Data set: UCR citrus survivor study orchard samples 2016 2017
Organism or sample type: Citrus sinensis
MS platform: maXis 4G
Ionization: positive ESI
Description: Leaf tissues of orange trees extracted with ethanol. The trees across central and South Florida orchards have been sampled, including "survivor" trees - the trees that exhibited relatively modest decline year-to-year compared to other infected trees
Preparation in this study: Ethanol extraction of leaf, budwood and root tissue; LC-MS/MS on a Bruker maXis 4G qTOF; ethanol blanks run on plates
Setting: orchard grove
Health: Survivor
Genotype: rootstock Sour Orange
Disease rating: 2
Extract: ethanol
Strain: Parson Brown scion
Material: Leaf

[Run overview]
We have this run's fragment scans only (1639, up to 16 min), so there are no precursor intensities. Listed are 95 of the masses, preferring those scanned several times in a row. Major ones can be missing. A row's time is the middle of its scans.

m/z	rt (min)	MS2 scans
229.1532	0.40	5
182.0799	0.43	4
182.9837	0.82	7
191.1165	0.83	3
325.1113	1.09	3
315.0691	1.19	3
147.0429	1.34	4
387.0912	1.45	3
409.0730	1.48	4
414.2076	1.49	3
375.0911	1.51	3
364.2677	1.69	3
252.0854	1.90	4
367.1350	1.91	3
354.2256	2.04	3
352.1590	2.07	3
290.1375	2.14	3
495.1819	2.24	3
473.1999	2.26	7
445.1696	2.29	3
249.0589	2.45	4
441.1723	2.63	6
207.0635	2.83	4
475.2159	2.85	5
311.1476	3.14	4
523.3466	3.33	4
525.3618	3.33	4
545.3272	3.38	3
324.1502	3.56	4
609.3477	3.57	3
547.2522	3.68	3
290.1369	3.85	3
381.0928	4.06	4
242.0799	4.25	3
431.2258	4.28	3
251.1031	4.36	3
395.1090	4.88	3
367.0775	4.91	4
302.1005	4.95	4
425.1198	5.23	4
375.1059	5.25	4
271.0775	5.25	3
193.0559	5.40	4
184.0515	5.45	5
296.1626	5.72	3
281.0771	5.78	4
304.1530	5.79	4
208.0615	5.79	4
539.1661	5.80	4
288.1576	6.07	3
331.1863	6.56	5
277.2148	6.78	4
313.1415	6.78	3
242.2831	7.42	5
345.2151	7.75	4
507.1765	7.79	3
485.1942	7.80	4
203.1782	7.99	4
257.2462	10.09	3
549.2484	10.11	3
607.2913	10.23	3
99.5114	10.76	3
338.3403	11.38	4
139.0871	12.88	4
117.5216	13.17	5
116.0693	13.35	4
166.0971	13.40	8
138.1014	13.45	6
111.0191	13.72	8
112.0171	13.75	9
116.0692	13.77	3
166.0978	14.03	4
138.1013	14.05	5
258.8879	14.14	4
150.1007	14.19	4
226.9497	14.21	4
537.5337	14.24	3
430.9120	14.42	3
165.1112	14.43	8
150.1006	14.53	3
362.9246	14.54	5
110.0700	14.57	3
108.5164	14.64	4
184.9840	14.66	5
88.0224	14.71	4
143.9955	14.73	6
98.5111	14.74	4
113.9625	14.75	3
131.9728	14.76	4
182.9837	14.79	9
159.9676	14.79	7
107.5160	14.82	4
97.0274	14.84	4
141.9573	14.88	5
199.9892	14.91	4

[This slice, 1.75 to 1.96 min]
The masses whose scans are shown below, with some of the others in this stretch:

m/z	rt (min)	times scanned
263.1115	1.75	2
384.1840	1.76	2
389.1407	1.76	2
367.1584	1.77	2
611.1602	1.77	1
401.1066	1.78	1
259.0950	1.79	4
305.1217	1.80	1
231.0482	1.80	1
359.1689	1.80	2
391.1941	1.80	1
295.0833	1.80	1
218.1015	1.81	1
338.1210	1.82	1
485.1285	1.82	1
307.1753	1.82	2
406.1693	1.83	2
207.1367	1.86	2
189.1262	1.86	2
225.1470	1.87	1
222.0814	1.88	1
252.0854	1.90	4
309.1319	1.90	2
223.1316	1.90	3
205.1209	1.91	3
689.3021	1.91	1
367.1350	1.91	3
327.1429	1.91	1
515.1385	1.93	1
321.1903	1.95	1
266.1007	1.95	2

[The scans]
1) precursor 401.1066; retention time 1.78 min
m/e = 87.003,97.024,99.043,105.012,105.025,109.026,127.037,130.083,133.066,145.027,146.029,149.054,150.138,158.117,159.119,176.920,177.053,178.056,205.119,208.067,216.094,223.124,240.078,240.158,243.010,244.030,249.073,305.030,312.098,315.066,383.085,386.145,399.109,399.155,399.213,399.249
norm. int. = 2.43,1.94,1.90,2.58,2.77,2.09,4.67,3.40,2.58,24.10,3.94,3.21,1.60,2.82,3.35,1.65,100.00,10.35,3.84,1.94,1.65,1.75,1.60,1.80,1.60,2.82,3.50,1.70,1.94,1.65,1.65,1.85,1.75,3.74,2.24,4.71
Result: Ion formula probably C17H21O11+. A better scan would help confirm this. Much of the strong signal is not assigned to this ion.

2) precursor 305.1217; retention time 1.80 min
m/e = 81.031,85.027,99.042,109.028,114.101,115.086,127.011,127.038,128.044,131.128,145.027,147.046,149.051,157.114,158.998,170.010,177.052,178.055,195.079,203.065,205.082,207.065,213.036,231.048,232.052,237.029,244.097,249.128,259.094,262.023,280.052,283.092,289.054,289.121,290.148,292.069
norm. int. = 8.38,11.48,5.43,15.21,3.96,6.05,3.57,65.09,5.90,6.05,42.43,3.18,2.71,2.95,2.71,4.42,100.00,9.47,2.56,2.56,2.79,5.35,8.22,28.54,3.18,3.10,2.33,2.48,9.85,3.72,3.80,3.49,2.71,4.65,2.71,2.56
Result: Ion formula probably C13H21O8+. A better scan would help confirm this. Estimated probability 0.79.
Peak assignments:
231.048 = C9H11O7+
207.065 = C11H11O4+
145.027 = C9H5O2+
127.038 = C6H7O3+
109.028 = C6H5O2+
85.027 = C4H5O2+

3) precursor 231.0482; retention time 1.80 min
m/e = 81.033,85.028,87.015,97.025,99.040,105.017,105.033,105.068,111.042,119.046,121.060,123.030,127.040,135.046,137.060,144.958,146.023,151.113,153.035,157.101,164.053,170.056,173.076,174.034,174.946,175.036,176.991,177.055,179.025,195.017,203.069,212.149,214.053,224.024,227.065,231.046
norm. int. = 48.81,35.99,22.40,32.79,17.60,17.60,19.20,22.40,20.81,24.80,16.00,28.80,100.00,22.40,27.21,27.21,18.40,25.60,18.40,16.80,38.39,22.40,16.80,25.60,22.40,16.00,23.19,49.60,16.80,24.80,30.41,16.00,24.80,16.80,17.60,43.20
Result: Ion formula probably C9H11O7+. The call may need more than this one scan.

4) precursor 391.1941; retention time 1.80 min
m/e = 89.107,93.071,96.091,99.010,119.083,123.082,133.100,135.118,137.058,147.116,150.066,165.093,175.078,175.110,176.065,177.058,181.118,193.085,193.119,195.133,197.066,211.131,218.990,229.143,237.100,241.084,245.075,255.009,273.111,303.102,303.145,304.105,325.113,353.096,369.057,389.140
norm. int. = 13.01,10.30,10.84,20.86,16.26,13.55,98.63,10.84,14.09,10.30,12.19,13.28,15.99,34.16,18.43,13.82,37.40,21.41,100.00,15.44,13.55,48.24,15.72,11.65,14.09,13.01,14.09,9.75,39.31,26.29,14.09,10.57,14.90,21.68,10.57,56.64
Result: Losses from the precursor: C6H10O5 to 229.143, C6H12O6 to 211.131. Small ions: 135.118 C10H15+, 93.071 C7H9+, 89.107 C4H13N2+. No formula scored well. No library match.

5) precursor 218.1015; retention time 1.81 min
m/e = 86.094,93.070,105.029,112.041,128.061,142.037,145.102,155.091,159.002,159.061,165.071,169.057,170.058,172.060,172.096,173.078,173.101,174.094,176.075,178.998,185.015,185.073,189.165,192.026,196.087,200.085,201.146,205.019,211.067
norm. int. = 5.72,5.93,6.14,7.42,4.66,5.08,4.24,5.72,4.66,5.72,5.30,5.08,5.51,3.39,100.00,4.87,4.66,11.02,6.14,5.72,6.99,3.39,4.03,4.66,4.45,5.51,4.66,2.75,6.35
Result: Ion formula probably C9H16NO5+. Estimated probability 0.59. Likely class: Carboxylic acids and derivatives.
Peak assignments:
172.096 = C8H14NO3+
93.070 = C7H9+

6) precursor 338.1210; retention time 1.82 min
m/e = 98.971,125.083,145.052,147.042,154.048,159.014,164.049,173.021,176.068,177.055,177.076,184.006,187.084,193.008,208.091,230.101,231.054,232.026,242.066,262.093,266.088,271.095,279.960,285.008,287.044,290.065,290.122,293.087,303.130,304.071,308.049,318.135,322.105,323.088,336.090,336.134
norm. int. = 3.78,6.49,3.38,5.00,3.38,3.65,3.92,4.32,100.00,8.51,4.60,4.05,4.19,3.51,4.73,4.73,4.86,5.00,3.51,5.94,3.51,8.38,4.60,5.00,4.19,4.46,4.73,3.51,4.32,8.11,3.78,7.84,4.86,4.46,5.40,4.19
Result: Ion formula probably C16H20NO7+. A better scan would help confirm this. Estimated probability 0.87.
Peak assignments:
290.065 = C14H12NO6+
262.093 = C10H16NO7+
230.101 = C10H16NO5+
177.076 = C7H13O5+
177.055 = C10H9O3+

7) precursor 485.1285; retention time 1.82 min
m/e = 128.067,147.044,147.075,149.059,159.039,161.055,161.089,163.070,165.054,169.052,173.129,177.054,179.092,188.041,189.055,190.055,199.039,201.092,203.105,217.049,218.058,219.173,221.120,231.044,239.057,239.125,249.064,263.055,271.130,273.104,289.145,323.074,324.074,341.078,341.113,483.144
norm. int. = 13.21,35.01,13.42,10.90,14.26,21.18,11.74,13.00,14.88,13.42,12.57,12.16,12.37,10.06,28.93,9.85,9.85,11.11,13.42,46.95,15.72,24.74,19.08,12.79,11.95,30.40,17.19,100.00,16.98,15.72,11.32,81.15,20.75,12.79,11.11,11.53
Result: Ion formula probably C21H25O13+. A better scan would help confirm this. Estimated probability 0.80.
Peak assignments:
323.074 = C15H15O8+
289.145 = C17H21O4+
271.130 = C17H19O3+
263.055 = C13H11O6+
239.057 = C11H11O6+
217.049 = C12H9O4+
203.105 = C13H15O2+
201.092 = C13H13O2+
199.039 = C12H7O3+
189.055 = C11H9O3+
179.092 = C7H15O5+
177.054 = C10H9O3+
165.054 = C9H9O3+
149.059 = C9H9O2+
147.044 = C9H7O2+

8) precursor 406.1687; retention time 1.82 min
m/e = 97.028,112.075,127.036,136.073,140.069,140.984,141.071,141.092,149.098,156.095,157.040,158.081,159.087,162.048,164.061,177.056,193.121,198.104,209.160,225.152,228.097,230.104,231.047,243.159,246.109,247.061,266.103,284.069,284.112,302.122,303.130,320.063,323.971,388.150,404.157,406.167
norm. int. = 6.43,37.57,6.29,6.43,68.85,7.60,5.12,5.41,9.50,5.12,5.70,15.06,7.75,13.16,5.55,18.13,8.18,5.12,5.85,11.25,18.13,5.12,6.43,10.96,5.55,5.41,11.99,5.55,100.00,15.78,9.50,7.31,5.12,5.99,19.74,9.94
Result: Ion formula probably C15H29NNaO10+. Another ion of the same compound would help confirm this. Estimated probability 0.75.
Peak assignments:
406.167 = C15H29NNaO10+ precursor
303.130 = C10H23O10+
266.103 = C13H16NO5+
243.159 = C13H23O4+
231.047 = C7H12NaO7+
193.121 = C12H17O2+
177.056 = C10H9O3+
158.081 = C7H12NO3+
141.092 = C8H13O2+
136.073 = C6H11NNaO+
127.036 = C4H8NaO3+
112.075 = C6H10NO+
97.028 = C5H5O2+

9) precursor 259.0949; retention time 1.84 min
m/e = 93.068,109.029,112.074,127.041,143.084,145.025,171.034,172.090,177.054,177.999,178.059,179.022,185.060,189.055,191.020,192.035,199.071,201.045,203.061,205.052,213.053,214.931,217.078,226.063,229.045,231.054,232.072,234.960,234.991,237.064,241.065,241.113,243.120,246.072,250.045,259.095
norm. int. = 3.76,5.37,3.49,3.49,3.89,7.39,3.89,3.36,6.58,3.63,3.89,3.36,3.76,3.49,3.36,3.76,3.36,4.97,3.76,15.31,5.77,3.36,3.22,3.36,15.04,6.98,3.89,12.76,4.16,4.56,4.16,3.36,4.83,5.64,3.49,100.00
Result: The ion is C15H15O4+. A better scan would help confirm this.

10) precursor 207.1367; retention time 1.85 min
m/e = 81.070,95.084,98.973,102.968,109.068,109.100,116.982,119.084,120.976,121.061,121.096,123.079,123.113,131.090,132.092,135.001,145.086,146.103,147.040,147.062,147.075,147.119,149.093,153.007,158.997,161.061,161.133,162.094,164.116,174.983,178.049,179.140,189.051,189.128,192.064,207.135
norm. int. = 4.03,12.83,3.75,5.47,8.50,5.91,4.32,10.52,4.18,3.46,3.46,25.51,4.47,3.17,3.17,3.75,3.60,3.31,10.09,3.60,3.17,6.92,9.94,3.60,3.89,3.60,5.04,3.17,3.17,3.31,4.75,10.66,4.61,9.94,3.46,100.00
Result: Small ions: 161.133 C12H17+, 81.070 C6H9+. No formula scored well. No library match.

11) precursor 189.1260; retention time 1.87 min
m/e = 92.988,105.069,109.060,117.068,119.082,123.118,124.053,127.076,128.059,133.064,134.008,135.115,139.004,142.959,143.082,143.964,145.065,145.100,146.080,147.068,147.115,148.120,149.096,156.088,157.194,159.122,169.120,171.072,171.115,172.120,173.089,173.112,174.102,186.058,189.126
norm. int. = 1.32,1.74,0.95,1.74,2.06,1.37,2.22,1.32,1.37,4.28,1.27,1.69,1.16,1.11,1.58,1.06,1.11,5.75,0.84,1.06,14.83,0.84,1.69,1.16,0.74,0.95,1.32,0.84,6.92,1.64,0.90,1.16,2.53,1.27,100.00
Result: The ion is C13H17O+. A better scan would help confirm this.

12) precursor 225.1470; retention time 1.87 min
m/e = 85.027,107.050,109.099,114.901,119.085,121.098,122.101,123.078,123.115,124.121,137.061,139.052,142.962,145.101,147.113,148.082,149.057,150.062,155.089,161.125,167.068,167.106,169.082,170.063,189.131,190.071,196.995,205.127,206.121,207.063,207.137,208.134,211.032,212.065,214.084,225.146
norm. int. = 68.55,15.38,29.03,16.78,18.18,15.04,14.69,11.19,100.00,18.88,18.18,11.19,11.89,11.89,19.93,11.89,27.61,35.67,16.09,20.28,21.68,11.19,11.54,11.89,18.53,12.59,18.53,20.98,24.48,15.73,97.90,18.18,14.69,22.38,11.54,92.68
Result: Losses from the precursor: H2O to 207.137. No formula scored well. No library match.

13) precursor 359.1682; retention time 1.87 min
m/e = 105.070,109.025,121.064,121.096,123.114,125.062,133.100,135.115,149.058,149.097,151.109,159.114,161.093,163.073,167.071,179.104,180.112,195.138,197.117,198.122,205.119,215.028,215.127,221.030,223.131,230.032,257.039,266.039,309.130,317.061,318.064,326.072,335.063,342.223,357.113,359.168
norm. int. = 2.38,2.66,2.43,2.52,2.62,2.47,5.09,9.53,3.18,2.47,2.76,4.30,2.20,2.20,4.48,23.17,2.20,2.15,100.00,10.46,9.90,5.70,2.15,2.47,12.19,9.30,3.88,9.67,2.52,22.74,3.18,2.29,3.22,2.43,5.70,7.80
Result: Ion formula probably C17H27O8+. A better scan would help confirm this. Estimated probability 0.71.
Peak assignments:
359.168 = C17H27O8+ precursor
223.131 = C13H19O3+
197.117 = C11H17O3+
167.071 = C9H11O3+
135.115 = C10H15+
133.100 = C10H13+

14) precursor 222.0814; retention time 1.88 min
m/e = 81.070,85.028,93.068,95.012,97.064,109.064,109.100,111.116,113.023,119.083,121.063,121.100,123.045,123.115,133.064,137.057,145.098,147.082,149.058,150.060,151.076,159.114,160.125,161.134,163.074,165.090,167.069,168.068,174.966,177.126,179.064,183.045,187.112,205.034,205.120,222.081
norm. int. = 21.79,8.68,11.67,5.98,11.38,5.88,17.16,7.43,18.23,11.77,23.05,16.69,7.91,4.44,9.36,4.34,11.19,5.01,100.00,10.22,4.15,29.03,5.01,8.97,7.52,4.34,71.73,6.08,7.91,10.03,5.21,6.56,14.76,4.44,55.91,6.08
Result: No formula scored well. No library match.

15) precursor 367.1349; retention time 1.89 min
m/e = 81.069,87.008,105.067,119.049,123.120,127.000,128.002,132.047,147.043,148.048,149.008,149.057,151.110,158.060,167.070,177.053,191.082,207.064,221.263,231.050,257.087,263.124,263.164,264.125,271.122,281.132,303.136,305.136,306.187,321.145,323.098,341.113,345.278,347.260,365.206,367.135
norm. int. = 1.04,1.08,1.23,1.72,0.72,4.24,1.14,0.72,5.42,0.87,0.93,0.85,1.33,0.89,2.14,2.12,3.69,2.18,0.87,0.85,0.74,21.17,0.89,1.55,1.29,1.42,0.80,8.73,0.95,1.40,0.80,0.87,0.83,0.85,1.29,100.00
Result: Ion formula probably C16H24NaO8+. A better scan would help confirm this. Estimated probability 0.82.
Peak assignments:
367.135 = C16H24NaO8+ precursor
305.136 = C15H22NaO5+
263.124 = C13H20NaO4+
231.050 = C9H11O7+
167.070 = C9H11O3+
151.110 = C8H16NaO+
149.057 = C7H10NaO2+
149.008 = C4H5O6+
127.000 = C3H4NaO4+
119.049 = C8H7O+
87.008 = C3H3O3+
81.069 = C6H9+

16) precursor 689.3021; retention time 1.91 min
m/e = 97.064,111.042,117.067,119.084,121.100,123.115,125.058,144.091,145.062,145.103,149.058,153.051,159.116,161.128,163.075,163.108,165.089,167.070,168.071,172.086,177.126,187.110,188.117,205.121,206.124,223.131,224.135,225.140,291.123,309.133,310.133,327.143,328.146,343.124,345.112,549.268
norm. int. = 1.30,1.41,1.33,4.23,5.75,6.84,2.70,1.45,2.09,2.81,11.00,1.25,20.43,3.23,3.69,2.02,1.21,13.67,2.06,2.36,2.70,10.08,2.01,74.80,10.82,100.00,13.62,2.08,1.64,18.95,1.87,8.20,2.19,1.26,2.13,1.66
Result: Ion formula probably C32H49O16+. Estimated probability 0.62.
Peak assignments:
327.143 = C16H23O7+
309.133 = C16H21O6+
223.131 = C13H19O3+
205.121 = C13H17O2+
187.110 = C13H15O+
167.070 = C9H11O3+
159.116 = C12H15+
123.115 = C9H15+
121.100 = C9H13+
119.084 = C9H11+

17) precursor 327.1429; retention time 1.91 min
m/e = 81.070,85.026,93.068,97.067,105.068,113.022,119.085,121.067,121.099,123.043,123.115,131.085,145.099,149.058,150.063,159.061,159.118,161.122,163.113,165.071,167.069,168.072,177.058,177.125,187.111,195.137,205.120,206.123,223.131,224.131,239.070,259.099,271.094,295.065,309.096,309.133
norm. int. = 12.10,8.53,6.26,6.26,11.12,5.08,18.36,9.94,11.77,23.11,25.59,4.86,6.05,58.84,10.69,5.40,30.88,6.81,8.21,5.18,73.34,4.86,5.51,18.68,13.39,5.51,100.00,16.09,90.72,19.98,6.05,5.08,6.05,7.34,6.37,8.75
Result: Ion formula probably C16H23O7+. Estimated probability 0.74.
Peak assignments:
309.133 = C16H21O6+
239.070 = C15H11O3+
223.131 = C13H19O3+
195.137 = C12H19O2+
187.111 = C13H15O+
167.069 = C9H11O3+
165.071 = C13H9+
163.113 = C11H15O+
159.118 = C12H15+
131.085 = C10H11+
123.115 = C9H15+
123.043 = C7H7O2+
119.085 = C9H11+
113.022 = C5H5O3+
93.068 = C7H9+
81.070 = C6H9+

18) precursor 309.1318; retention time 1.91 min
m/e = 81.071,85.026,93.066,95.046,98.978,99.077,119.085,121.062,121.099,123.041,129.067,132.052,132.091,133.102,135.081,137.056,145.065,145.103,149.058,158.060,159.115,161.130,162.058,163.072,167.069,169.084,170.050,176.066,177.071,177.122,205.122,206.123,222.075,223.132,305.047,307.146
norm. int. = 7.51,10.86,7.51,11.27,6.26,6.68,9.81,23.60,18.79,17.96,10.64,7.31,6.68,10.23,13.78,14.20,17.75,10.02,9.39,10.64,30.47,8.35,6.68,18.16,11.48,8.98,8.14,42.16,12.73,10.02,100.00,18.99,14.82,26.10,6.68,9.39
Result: The ion is C16H21O6+. A better scan would help confirm this. Much of the strong signal is not assigned to this ion.

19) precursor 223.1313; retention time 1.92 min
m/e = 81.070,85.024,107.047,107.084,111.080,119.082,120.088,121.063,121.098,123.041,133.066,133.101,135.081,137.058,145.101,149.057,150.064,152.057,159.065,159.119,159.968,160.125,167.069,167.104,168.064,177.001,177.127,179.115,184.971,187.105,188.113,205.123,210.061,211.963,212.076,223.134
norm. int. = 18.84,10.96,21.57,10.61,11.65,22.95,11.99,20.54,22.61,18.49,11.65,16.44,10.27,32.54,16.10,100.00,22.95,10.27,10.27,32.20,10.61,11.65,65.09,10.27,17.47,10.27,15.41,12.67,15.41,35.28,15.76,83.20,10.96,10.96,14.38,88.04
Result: The ion is C13H19O3+. A better scan would help confirm this. Much of the strong signal is not assigned to this ion.

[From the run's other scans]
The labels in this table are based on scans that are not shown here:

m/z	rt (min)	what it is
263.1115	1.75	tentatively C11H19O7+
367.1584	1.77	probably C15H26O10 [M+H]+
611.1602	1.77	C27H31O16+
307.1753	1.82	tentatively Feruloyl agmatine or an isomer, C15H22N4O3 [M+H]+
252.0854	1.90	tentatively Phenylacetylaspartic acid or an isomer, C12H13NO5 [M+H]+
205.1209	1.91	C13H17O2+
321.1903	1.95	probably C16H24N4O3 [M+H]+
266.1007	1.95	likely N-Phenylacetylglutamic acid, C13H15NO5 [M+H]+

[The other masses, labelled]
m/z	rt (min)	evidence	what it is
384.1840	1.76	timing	probably [M+NH4]+ of the molecule that gives 367.1584 (C15H26O10)
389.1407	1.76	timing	probably [M+Na]+ of the molecule that gives 367.1584 (C15H26O10)
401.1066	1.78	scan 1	tentatively C17H21O11+ (the spectrum may be mixed)
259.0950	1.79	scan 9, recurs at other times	probably C15H15O4+ (perhaps background, or a peak's tail)
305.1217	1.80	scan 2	tentatively C13H21O8+
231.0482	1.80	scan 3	tentatively C9H11O7+
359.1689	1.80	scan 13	tentatively C17H27O8+
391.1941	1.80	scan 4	unassigned
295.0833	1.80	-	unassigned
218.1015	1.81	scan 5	tentatively C9H16NO5+
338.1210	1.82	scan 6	tentatively C16H20NO7+
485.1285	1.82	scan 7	tentatively C21H25O13+
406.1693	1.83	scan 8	tentatively C15H29NNaO10+
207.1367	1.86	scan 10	unassigned
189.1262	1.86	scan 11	probably C13H17O+
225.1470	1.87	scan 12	unassigned
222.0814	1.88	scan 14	unassigned
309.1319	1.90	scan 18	probably C16H21O6+ (the spectrum may be mixed)
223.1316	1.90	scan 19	probably C13H19O3+ (the spectrum may be mixed)
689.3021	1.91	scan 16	tentatively C32H49O16+
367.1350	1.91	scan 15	tentatively C16H24NaO8+
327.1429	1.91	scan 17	tentatively C16H23O7+
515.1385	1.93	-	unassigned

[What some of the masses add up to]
- At 1.77 min, 3 masses probably come from one molecule, C15H26O10: 367.1584 [M+H]+, 389.1407 [M+Na]+ and 384.1840 [M+NH4]+.